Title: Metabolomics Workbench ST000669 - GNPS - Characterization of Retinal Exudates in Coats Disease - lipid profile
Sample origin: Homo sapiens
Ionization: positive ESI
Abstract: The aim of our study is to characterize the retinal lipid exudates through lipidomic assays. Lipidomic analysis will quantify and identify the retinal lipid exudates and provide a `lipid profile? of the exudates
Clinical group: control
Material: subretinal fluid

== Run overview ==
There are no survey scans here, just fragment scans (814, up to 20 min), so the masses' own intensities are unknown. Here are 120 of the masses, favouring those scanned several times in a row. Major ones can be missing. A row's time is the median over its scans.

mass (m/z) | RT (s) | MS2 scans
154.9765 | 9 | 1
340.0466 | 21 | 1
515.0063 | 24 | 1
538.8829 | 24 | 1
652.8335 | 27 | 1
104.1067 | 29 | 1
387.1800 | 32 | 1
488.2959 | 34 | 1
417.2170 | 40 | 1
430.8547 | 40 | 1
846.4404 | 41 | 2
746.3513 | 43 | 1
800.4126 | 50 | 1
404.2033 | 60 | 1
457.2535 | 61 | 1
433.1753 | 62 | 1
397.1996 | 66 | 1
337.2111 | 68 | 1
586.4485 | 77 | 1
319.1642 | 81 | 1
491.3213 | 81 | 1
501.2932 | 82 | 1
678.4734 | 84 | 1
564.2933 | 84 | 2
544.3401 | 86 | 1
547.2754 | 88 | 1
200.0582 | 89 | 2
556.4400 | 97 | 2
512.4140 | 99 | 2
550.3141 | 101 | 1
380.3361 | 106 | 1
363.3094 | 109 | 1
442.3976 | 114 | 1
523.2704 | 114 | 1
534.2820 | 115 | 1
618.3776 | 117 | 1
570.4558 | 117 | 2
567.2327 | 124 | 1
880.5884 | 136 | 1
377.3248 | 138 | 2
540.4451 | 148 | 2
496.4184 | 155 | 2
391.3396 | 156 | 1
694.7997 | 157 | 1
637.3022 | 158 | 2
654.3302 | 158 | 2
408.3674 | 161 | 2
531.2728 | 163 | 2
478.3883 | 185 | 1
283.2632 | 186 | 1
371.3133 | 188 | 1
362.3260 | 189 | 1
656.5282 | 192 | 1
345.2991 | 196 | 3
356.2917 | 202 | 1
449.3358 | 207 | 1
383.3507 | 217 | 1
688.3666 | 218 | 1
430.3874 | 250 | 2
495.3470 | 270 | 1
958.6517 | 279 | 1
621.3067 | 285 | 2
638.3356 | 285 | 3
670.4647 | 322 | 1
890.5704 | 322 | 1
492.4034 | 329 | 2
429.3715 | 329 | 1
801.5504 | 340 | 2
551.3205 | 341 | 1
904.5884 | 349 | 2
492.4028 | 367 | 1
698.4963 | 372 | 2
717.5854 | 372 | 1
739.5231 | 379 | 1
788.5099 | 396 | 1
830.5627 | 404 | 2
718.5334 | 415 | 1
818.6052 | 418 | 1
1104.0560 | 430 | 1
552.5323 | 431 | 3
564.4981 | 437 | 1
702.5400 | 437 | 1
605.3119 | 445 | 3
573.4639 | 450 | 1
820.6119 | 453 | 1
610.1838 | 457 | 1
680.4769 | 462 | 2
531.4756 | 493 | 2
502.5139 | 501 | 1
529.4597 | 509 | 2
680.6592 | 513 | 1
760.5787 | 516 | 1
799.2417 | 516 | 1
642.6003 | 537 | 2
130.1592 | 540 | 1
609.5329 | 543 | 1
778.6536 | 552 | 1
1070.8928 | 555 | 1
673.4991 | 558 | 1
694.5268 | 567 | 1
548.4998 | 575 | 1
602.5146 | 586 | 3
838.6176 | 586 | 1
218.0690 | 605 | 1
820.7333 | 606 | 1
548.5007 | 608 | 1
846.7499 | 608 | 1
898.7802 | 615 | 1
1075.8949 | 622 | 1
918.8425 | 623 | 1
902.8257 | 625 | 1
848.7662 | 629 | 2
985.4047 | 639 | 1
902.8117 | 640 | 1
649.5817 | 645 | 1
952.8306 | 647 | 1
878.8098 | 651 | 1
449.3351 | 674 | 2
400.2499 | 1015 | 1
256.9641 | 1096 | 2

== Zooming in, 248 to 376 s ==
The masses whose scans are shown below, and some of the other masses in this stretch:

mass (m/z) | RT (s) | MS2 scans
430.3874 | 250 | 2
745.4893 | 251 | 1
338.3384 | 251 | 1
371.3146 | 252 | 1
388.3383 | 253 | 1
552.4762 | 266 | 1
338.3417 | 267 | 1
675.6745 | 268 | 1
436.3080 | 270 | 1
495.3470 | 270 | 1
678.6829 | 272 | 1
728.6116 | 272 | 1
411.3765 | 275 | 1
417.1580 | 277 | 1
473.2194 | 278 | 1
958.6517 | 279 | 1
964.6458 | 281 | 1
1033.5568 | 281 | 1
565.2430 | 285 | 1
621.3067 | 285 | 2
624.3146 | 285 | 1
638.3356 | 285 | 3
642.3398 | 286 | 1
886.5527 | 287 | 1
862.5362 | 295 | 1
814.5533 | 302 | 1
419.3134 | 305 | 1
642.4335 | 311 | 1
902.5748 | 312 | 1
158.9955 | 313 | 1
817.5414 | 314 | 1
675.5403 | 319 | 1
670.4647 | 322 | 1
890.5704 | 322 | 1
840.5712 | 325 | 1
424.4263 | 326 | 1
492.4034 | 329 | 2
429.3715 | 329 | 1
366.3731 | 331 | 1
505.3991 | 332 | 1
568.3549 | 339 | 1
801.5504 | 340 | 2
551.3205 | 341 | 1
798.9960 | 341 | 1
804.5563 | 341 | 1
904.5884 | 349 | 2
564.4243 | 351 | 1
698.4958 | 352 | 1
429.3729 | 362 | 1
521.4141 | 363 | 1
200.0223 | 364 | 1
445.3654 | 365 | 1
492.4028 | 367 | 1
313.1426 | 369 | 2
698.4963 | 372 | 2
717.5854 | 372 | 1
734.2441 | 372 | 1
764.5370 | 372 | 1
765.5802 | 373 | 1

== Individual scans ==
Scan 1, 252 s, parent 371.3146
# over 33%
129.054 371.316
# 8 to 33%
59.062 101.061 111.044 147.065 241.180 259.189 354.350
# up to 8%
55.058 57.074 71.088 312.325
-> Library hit: Di(2-ethylhexyl) adipate; C22H42O4; [M+H]+; CCCCC(CC)COC(=O)CCCCC(=O)OCC(CC)CCCC. (Lipids and lipid-like molecules > Fatty Acyls).
Assigned peaks:
- 101.061 C5H9O2+
- 111.044 C6H7O2+
- 129.054 C6H9O3+
- 147.065 C6H11O4+
- 241.180 C14H25O3+ (piece *C(=O)CCCCC(=O)OCC(CC)CCCC)
- 259.189 C14H27O4+ (piece *OC(=O)CCCCC(=O)OCC(CC)CCCC)
- 371.316 precursor

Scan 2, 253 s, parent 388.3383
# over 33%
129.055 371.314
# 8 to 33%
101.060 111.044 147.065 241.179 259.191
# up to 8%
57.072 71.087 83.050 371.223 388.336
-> Appears at about the same time as scan 1, and the two masses fit one molecule, C22H42O4, as [M+H]+ there and [M+NH4]+ here. [M+NH4]+ of C22H42O4, probably Di(2-ethylhexyl) adipate, CCCCC(CC)COC(=O)CCCCC(=O)OCC(CC)CCCC. (p = 0.85).
Structure candidates for C22H42O4 [M+NH4]+, most likely first:
- Di(2-ethylhexyl) adipate, CCCCC(CC)COC(=O)CCCCC(=O)OCC(CC)CCCC: 85%
- Dioctyl adipate, CCCCCCCCOC(=O)CCCCC(=O)OCCCCCCCC: 7%
- other: 8%
Assigned peaks:
- 71.087 C5H11+
- 101.060 C5H9O2+
- 111.044 C6H7O2+
- 129.055 C6H9O3+
- 147.065 C6H11O4+
- 259.191 C14H27O4+ (piece *OC(=O)CCCCC(=O)OCC(CC)CCCC)
- 371.314 C22H43O4+

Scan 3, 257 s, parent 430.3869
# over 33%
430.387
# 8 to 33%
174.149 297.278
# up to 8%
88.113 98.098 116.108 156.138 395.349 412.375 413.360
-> Likely formula C25H51NO4 ([M+H]+, ion C25H52NO4+). (p = 0.98). Likely class: Fatty Acyls.
Structure candidates for C25H51NO4 [M+H]+, most likely first:
- CCCCCCCCCCCCCCCC(=O)OC(C)CN(CC(C)O)CC(C)O (in silico): 17%
- other: 83%
Assigned peaks:
- 88.113 C5H14N+
- 116.108 C6H14NO+
- 156.138 C9H18NO+
- 174.149 C9H20NO2+
- 297.278 C19H37O2+
- 395.349 C25H47O3+
- 412.375 C25H50NO3+
- 413.360 C25H49O4+
- 430.387 precursor

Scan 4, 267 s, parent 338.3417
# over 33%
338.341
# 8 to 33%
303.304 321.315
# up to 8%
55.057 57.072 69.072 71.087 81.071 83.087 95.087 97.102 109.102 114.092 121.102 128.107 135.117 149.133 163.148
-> Ion formula C22H44NO+; adduct and structure open. (p = 1.00). Likely class: Fatty Acyls.
Assigned peaks:
- 81.071 C6H9+
- 95.087 C7H11+
- 97.102 C7H13+
- 109.102 C8H13+
- 114.092 C6H12NO+
- 121.102 C9H13+
- 128.107 C7H14NO+
- 135.117 C10H15+
- 149.133 C11H17+
- 163.148 C12H19+
- 303.304 C22H39+
- 321.315 C22H41O+
- 338.341 precursor

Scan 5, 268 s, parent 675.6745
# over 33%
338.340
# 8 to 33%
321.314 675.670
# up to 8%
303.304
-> Ion formula C44H87N2O2+; adduct and structure open. (p = 0.98). Likely class: Fatty Acyls.
Assigned peaks:
- 303.304 C22H39+
- 321.314 C22H41O+
- 338.340 C22H44NO+
- 675.670 precursor

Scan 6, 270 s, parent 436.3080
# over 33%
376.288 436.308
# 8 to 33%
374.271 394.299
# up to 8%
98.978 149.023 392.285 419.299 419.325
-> Formula candidates: C22H46NO5S+ 0.35. Mass differences fit C2H2O to 394.299, C2H4O2 to 376.288.

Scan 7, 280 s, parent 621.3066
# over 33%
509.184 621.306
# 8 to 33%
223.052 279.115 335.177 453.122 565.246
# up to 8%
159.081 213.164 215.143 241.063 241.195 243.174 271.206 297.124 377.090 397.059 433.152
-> Likely formula C33H50O7P2 ([M+H]+, ion C33H51O7P2+). (p = 0.95).
Assigned peaks:
- 215.143 C15H19O+
- 223.052 C11H12O3P+
- 271.206 C19H27O+
- 397.059 C17H19O7P2+
- 433.152 C19H31O7P2+
- 453.122 C21H27O7P2+
- 509.184 C25H35O7P2+
- 565.246 C29H43O7P2+
- 621.306 precursor

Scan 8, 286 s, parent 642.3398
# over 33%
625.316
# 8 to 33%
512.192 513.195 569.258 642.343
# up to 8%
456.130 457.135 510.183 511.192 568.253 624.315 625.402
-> Formula candidates: C32H52NO12+ 0.17. Mass differences fit NH3 to 625.316.

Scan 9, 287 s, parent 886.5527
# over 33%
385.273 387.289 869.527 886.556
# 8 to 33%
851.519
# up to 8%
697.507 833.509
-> Likely formula C50H77O10P ([M+NH4]+, ion C50H81NO10P+). (p = 0.98). Likely class: Glycerophospholipids.
Assigned peaks:
- 387.289 C25H39O3+
- 833.509 C50H74O8P+
- 851.519 C50H76O9P+
- 869.527 C50H78O10P+
- 886.556 precursor

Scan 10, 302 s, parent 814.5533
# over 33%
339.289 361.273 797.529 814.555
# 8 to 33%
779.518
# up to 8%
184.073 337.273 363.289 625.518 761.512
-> Likely formula C44H77O10P ([M+NH4]+, ion C44H81NO10P+). (p = 0.99). Likely class: Glycerophospholipids.
Assigned peaks:
- 184.073 C5H15NO4P+
- 337.273 C21H37O3+
- 339.289 C21H39O3+
- 361.273 C23H37O3+
- 363.289 C23H39O3+
- 761.512 C44H74O8P+
- 779.518 C44H76O9P+
- 797.529 C44H78O10P+
- 814.555 precursor

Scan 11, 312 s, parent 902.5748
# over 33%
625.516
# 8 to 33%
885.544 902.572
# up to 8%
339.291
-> Likely formula C47H81O13P ([M+NH4]+, ion C47H85NO13P+). (p = 1.00). Likely class: Glycerophospholipids.
Assigned peaks:
- 339.291 C21H39O3+
- 885.544 C47H82O13P+
- 902.572 precursor

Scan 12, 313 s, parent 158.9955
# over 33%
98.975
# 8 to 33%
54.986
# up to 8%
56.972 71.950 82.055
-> Likely inorganic or metal-containing ion. (p = 0.80)

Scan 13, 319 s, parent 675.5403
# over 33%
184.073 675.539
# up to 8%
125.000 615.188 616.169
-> Level 3: SM 32:1;O2 | C37H75N2O6P | [M+H]+. Only the total of carbons and double bonds is known.
Assigned peaks:
- 184.073 C5H15NO4P+
- 675.539 precursor

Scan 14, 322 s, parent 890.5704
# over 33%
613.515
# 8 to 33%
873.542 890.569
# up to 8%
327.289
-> Level 3: PI 37:4 | C46H81O13P | [M+NH4]+.
Assigned peaks:
- 327.289 C20H39O3+
- 873.542 C46H82O13P+
- 890.569 precursor

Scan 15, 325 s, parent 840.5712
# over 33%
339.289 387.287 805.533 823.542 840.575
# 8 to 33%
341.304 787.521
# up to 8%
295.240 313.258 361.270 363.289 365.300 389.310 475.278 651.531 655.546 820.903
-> Likely formula C46H79O10P ([M+NH4]+, ion C46H83NO10P+). (p = 0.97). Likely class: Glycerophospholipids.
Assigned peaks:
- 339.289 C21H39O3+
- 341.304 C21H41O3+
- 387.287 C25H39O3+
- 787.521 C46H76O8P+
- 805.533 C46H78O9P+
- 823.542 C46H80O10P+
- 840.575 precursor

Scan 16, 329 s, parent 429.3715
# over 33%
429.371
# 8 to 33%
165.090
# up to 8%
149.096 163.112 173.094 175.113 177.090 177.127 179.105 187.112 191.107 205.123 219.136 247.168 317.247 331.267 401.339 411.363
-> Ion formula C29H49O2+; adduct and structure open. (p = 0.99). Likely class: Prenol lipids.
Assigned peaks:
- 149.096 C10H13O+
- 163.112 C11H15O+
- 165.090 C10H13O2+
- 175.113 C12H15O+
- 177.090 C11H13O2+
- 177.127 C12H17O+
- 187.112 C13H15O+
- 191.107 C12H15O2+
- 205.123 C13H17O2+
- 247.168 C16H23O2+
- 317.247 C21H33O2+
- 401.339 C27H45O2+
- 411.363 C29H47O+
- 429.371 precursor

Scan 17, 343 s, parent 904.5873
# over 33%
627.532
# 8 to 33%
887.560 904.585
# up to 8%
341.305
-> Likely formula C47H83O13P ([M+NH4]+, ion C47H87NO13P+). (p = 0.99). Likely class: Glycerophospholipids.
Assigned peaks:
- 341.305 C21H41O3+
- 887.560 C47H84O13P+
- 904.585 precursor

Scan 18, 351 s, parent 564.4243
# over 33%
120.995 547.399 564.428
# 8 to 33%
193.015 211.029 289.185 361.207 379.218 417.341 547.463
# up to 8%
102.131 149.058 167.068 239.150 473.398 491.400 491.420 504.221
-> [M+NH4]+ of C30H58O6S; a weak lead is Propanoic acid, 3,3'-sulfonylbis-, didodecyl ester, CCCCCCCCCCCCOC(=O)CCS(=O)(=O)CCC(=O)OCCCCCCCCCCCC or something close to it. (p = 0.58).
Assigned peaks:
- 120.995 C3H5O3S+
- 211.029 C6H11O6S+
- 239.150 C10H23O6+
- 289.185 C15H29O3S+
- 379.218 C18H35O6S+
- 417.341 C24H49O3S+
- 547.399 C30H59O6S+
- 564.428 precursor

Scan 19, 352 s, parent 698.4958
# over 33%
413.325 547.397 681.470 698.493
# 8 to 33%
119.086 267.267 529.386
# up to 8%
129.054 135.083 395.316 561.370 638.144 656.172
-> Best ion formula, uncertain: C42H68NO7+. (p = 0.64).
Structure candidates for C42H64O7 [M+NH4]+, most likely first:
- CCCCCCCCCCCCCCCCCC(=O)OCC(O)C1OC(c2ccc(C)c(C)c2)OC2COC(c3ccc(C)c(C)c3)OC21: 23%
- other: 77%
Assigned peaks:
- 119.086 C9H11+
- 267.267 C18H35O+
- 395.316 C24H43O4+
- 413.325 C24H45O5+
- 529.386 C33H53O5+
- 547.397 C33H55O6+
- 681.470 C42H65O7+
- 698.493 precursor

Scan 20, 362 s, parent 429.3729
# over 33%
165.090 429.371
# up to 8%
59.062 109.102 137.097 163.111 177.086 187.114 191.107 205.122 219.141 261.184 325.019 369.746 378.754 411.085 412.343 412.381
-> Formula candidates: C29H49O2+ 0.58; C26H53O2S+ 0.09. Assuming C29H49O2+: fragment formulas: 261.184 C17H25O2+, 205.122 C13H17O2+, 191.107 C12H15O2+, 165.090 C10H13O2+, 163.111 C11H15O+, 137.097 C9H13O+, 109.102 C8H13+.

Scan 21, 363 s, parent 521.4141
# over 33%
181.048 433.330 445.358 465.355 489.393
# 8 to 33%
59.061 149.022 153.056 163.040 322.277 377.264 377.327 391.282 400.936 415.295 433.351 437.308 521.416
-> Mass differences fit CH4O to 489.393, C4H8 to 465.355. Small ions: 59.061 C2H7N2+.

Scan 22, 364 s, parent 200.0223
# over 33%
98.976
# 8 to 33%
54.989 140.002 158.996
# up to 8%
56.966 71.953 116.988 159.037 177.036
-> Probably not a sample metabolite as such: calcium adduct ion, CaC6H10NO4+. (p = 0.80)

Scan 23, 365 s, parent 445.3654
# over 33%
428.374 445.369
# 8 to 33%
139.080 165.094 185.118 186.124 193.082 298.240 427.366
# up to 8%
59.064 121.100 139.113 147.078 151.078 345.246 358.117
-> Ion formula C29H49O3+; adduct and structure open. A better scan would help confirm this.

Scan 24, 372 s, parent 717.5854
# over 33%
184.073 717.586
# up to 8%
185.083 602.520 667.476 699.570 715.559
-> Lipid: SM 35:1;O2 (C40H81N2O6P, [M+H]+). Only the total of carbons and double bonds is known.
Assigned peaks:
- 184.073 C5H15NO4P+
- 717.586 precursor

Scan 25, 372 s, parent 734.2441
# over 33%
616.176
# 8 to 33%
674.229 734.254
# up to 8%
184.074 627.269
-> Formula candidates: C35H44NO14S+ 0.15. Mass differences fit C2H4O2 to 674.229.

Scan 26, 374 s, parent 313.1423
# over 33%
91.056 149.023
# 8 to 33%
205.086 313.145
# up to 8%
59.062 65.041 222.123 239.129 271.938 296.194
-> [M+H]+ of C19H20O4; probably Benzyl butyl phthalate, CCCCOC(=O)c1ccccc1C(=O)OCc1ccccc1 or a near isomer. (p = 0.80). Likely class: Benzene and substituted derivatives.
Structure candidates for C19H20O4 [M+H]+, most likely first:
- Benzyl butyl phthalate, CCCCOC(=O)c1ccccc1C(=O)OCc1ccccc1: 44%
- other: 56%
Assigned peaks:
- 149.023 C8H5O3+
- 205.086 C12H13O3+
- 313.145 precursor

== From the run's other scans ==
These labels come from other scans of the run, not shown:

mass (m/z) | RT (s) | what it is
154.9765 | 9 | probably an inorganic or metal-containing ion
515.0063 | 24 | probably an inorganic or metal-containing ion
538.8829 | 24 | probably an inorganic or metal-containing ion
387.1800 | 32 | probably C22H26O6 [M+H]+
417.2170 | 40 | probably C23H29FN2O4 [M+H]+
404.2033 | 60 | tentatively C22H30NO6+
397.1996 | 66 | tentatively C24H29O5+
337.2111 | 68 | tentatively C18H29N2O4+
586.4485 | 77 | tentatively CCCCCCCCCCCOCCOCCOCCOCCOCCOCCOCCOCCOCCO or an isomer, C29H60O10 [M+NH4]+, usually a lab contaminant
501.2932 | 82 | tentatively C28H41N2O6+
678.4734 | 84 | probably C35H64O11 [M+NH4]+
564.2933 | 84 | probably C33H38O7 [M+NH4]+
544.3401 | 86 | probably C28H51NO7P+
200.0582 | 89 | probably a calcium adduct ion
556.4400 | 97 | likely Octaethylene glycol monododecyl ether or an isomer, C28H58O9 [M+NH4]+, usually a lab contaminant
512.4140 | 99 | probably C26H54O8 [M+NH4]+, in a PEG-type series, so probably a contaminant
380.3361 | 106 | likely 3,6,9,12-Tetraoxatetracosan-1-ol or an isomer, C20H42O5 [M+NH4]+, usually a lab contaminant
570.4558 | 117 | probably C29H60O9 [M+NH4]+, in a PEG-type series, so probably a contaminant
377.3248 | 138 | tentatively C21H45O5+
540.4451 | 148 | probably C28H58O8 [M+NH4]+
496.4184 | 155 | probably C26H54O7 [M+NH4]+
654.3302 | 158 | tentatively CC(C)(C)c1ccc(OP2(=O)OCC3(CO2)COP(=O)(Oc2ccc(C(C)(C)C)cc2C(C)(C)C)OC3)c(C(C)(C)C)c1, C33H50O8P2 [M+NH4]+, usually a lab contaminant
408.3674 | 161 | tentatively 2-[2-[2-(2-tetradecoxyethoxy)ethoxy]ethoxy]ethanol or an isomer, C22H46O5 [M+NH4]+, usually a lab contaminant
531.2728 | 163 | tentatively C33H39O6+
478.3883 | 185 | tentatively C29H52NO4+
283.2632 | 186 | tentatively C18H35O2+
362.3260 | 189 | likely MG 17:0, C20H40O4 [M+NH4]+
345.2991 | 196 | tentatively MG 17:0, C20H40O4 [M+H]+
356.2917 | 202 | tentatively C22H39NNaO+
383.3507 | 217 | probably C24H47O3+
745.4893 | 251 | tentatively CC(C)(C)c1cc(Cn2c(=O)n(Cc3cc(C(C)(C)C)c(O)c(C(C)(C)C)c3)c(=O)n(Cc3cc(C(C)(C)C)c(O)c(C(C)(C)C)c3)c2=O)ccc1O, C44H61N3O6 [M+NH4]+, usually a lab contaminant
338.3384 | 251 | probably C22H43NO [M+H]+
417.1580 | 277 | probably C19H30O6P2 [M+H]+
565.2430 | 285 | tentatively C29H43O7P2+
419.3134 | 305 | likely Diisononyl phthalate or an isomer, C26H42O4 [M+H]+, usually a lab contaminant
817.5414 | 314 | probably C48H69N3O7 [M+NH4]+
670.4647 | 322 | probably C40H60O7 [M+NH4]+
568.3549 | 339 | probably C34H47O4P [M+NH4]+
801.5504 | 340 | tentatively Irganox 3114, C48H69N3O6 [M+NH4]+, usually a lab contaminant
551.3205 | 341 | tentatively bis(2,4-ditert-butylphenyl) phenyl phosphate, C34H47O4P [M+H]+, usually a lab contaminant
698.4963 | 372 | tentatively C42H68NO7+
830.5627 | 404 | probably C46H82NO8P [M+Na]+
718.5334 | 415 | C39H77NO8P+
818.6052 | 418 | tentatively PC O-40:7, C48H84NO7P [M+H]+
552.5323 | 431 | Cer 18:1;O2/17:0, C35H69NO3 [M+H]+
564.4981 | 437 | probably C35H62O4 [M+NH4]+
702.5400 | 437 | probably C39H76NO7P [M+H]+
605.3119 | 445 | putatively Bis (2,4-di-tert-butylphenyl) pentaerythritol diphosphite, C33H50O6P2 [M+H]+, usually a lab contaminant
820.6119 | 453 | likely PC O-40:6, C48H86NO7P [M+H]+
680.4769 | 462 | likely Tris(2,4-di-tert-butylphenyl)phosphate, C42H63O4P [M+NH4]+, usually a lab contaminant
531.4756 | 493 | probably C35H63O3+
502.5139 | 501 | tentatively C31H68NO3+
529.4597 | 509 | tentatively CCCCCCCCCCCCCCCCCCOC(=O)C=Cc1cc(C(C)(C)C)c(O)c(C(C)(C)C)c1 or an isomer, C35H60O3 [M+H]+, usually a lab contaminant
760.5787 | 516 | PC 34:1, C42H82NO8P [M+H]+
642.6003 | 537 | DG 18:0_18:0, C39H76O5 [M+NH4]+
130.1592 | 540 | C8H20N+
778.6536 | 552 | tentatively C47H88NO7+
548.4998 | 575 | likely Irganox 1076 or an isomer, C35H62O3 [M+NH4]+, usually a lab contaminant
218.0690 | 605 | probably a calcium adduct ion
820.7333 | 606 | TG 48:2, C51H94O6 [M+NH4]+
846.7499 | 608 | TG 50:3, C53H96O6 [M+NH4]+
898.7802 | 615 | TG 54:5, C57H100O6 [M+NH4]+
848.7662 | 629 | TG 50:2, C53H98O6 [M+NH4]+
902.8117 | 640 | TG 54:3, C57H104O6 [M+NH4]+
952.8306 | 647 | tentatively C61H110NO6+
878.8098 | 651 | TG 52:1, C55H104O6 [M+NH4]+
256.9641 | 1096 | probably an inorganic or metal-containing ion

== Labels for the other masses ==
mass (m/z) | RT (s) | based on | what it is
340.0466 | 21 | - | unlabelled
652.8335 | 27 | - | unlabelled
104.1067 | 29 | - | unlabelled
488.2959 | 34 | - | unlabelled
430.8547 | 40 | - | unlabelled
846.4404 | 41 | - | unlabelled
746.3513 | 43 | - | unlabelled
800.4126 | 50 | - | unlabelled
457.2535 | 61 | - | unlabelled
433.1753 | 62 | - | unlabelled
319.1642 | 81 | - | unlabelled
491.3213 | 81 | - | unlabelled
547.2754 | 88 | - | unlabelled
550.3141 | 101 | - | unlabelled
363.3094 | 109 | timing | probably [M+H]+ of the molecule that gives 380.3361 (likely 3,6,9,12-Tetraoxatetracosan-1-ol or an isomer), usually a lab contaminant
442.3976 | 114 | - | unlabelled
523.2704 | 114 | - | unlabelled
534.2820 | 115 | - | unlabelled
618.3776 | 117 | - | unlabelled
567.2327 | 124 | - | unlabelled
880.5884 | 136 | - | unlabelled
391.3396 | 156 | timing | probably [M+H]+ of the molecule that gives 408.3674 (C22H46O5), usually a lab contaminant
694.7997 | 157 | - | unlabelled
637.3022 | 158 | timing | probably [M+H]+ of the molecule that gives 654.3302 (C33H50O8P2), usually a lab contaminant
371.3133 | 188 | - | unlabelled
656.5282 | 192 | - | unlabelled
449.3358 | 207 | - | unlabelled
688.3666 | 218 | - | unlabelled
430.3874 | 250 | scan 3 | probably C25H51NO4 [M+H]+
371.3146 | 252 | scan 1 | putatively Di(2-ethylhexyl) adipate, C22H42O4 [M+H]+, usually a lab contaminant
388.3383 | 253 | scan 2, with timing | probably [M+NH4]+ of the molecule that gives 371.3146 (putatively Di(2-ethylhexyl) adipate), usually a lab contaminant
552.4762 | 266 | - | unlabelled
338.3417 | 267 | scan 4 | C22H44NO+
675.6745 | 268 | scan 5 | C44H87N2O2+
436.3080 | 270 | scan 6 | unlabelled
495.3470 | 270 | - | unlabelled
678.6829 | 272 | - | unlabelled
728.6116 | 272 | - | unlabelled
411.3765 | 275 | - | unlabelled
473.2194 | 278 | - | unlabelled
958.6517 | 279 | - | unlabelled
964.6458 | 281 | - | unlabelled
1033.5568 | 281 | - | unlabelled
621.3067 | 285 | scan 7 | probably C33H50O7P2 [M+H]+
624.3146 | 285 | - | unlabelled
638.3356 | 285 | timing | probably [M+NH4]+ of the molecule that gives 621.3067 (C33H50O7P2)
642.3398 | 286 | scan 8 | unlabelled
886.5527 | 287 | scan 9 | probably C50H77O10P [M+NH4]+
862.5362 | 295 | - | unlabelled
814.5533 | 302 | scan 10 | probably C44H77O10P [M+NH4]+
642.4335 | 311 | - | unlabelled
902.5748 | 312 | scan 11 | probably C47H81O13P [M+NH4]+
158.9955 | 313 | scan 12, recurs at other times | probably an inorganic or metal-containing ion (perhaps background, or a peak's tail)
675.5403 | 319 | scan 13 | SM 32:1;O2, C37H75N2O6P [M+H]+
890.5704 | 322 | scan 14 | PI 37:4, C46H81O13P [M+NH4]+
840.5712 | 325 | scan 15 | probably C46H79O10P [M+NH4]+
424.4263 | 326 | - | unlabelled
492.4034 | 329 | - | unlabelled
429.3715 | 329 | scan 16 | C29H49O2+
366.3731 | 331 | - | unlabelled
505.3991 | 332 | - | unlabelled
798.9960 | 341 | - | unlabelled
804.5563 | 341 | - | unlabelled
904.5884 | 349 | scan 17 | probably C47H83O13P [M+NH4]+
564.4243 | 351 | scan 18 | tentatively Propanoic acid, 3,3'-sulfonylbis-, didodecyl ester or an isomer, C30H58O6S [M+NH4]+, usually a lab contaminant
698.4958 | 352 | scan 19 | tentatively C42H68NO7+
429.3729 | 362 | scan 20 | unlabelled
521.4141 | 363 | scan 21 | unlabelled
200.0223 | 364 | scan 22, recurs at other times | probably a calcium adduct ion (perhaps background, or a peak's tail)
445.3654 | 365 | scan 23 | probably C29H49O3+
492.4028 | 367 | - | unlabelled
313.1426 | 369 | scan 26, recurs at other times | likely Benzyl butyl phthalate or an isomer, C19H20O4 [M+H]+, usually a lab contaminant (perhaps background, or a peak's tail)
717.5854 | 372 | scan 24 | SM 35:1;O2, C40H81N2O6P [M+H]+
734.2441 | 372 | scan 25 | unlabelled
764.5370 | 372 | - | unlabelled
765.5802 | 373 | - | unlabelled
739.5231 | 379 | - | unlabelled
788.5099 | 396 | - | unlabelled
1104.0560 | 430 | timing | probably [2M+H]+ of the molecule that gives 552.5323 (Cer 18:1;O2/17:0)
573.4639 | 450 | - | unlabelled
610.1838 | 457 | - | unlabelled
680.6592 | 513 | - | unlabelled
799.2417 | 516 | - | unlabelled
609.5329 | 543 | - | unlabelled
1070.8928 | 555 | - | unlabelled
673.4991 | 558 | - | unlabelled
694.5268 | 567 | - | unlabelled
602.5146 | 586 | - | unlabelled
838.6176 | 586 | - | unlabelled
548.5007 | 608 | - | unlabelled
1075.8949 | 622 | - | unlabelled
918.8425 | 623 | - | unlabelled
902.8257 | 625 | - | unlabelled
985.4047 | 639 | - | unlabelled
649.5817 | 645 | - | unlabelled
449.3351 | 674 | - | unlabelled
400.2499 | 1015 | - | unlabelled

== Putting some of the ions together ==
- At 106 s, 2 masses probably come from one molecule, likely 3,6,9,12-Tetraoxatetracosan-1-ol or an isomer (C20H42O5), usually a lab contaminant: 380.3361 [M+NH4]+ and 363.3094 [M+H]+.
- At 158 s, 2 masses probably come from one molecule, tentatively CC(C)(C)c1ccc(OP2(=O)OCC3(CO2)COP(=O)(Oc2ccc(C(C)(C)C)cc2C(C)(C)C)OC3)c(C(C)(C)C)c1 (C33H50O8P2), usually a lab contaminant: 654.3302 [M+NH4]+ and 637.3022 [M+H]+.
- At 161 s, 2 masses probably come from one molecule, tentatively 2-[2-[2-(2-tetradecoxyethoxy)ethoxy]ethoxy]ethanol or an isomer (C22H46O5), usually a lab contaminant: 408.3674 [M+NH4]+ and 391.3396 [M+H]+.
- At 252 s, 2 masses probably come from one molecule, putatively Di(2-ethylhexyl) adipate (C22H42O4), usually a lab contaminant: 371.3146 [M+H]+ and 388.3383 [M+NH4]+.
- At 285 s, 2 masses probably come from one molecule, C33H50O7P2: 621.3067 [M+H]+ and 638.3356 [M+NH4]+.
- At 431 s, 2 masses probably come from one molecule, Cer 18:1;O2/17:0 (C35H69NO3): 552.5323 [M+H]+ and 1104.0560 [2M+H]+.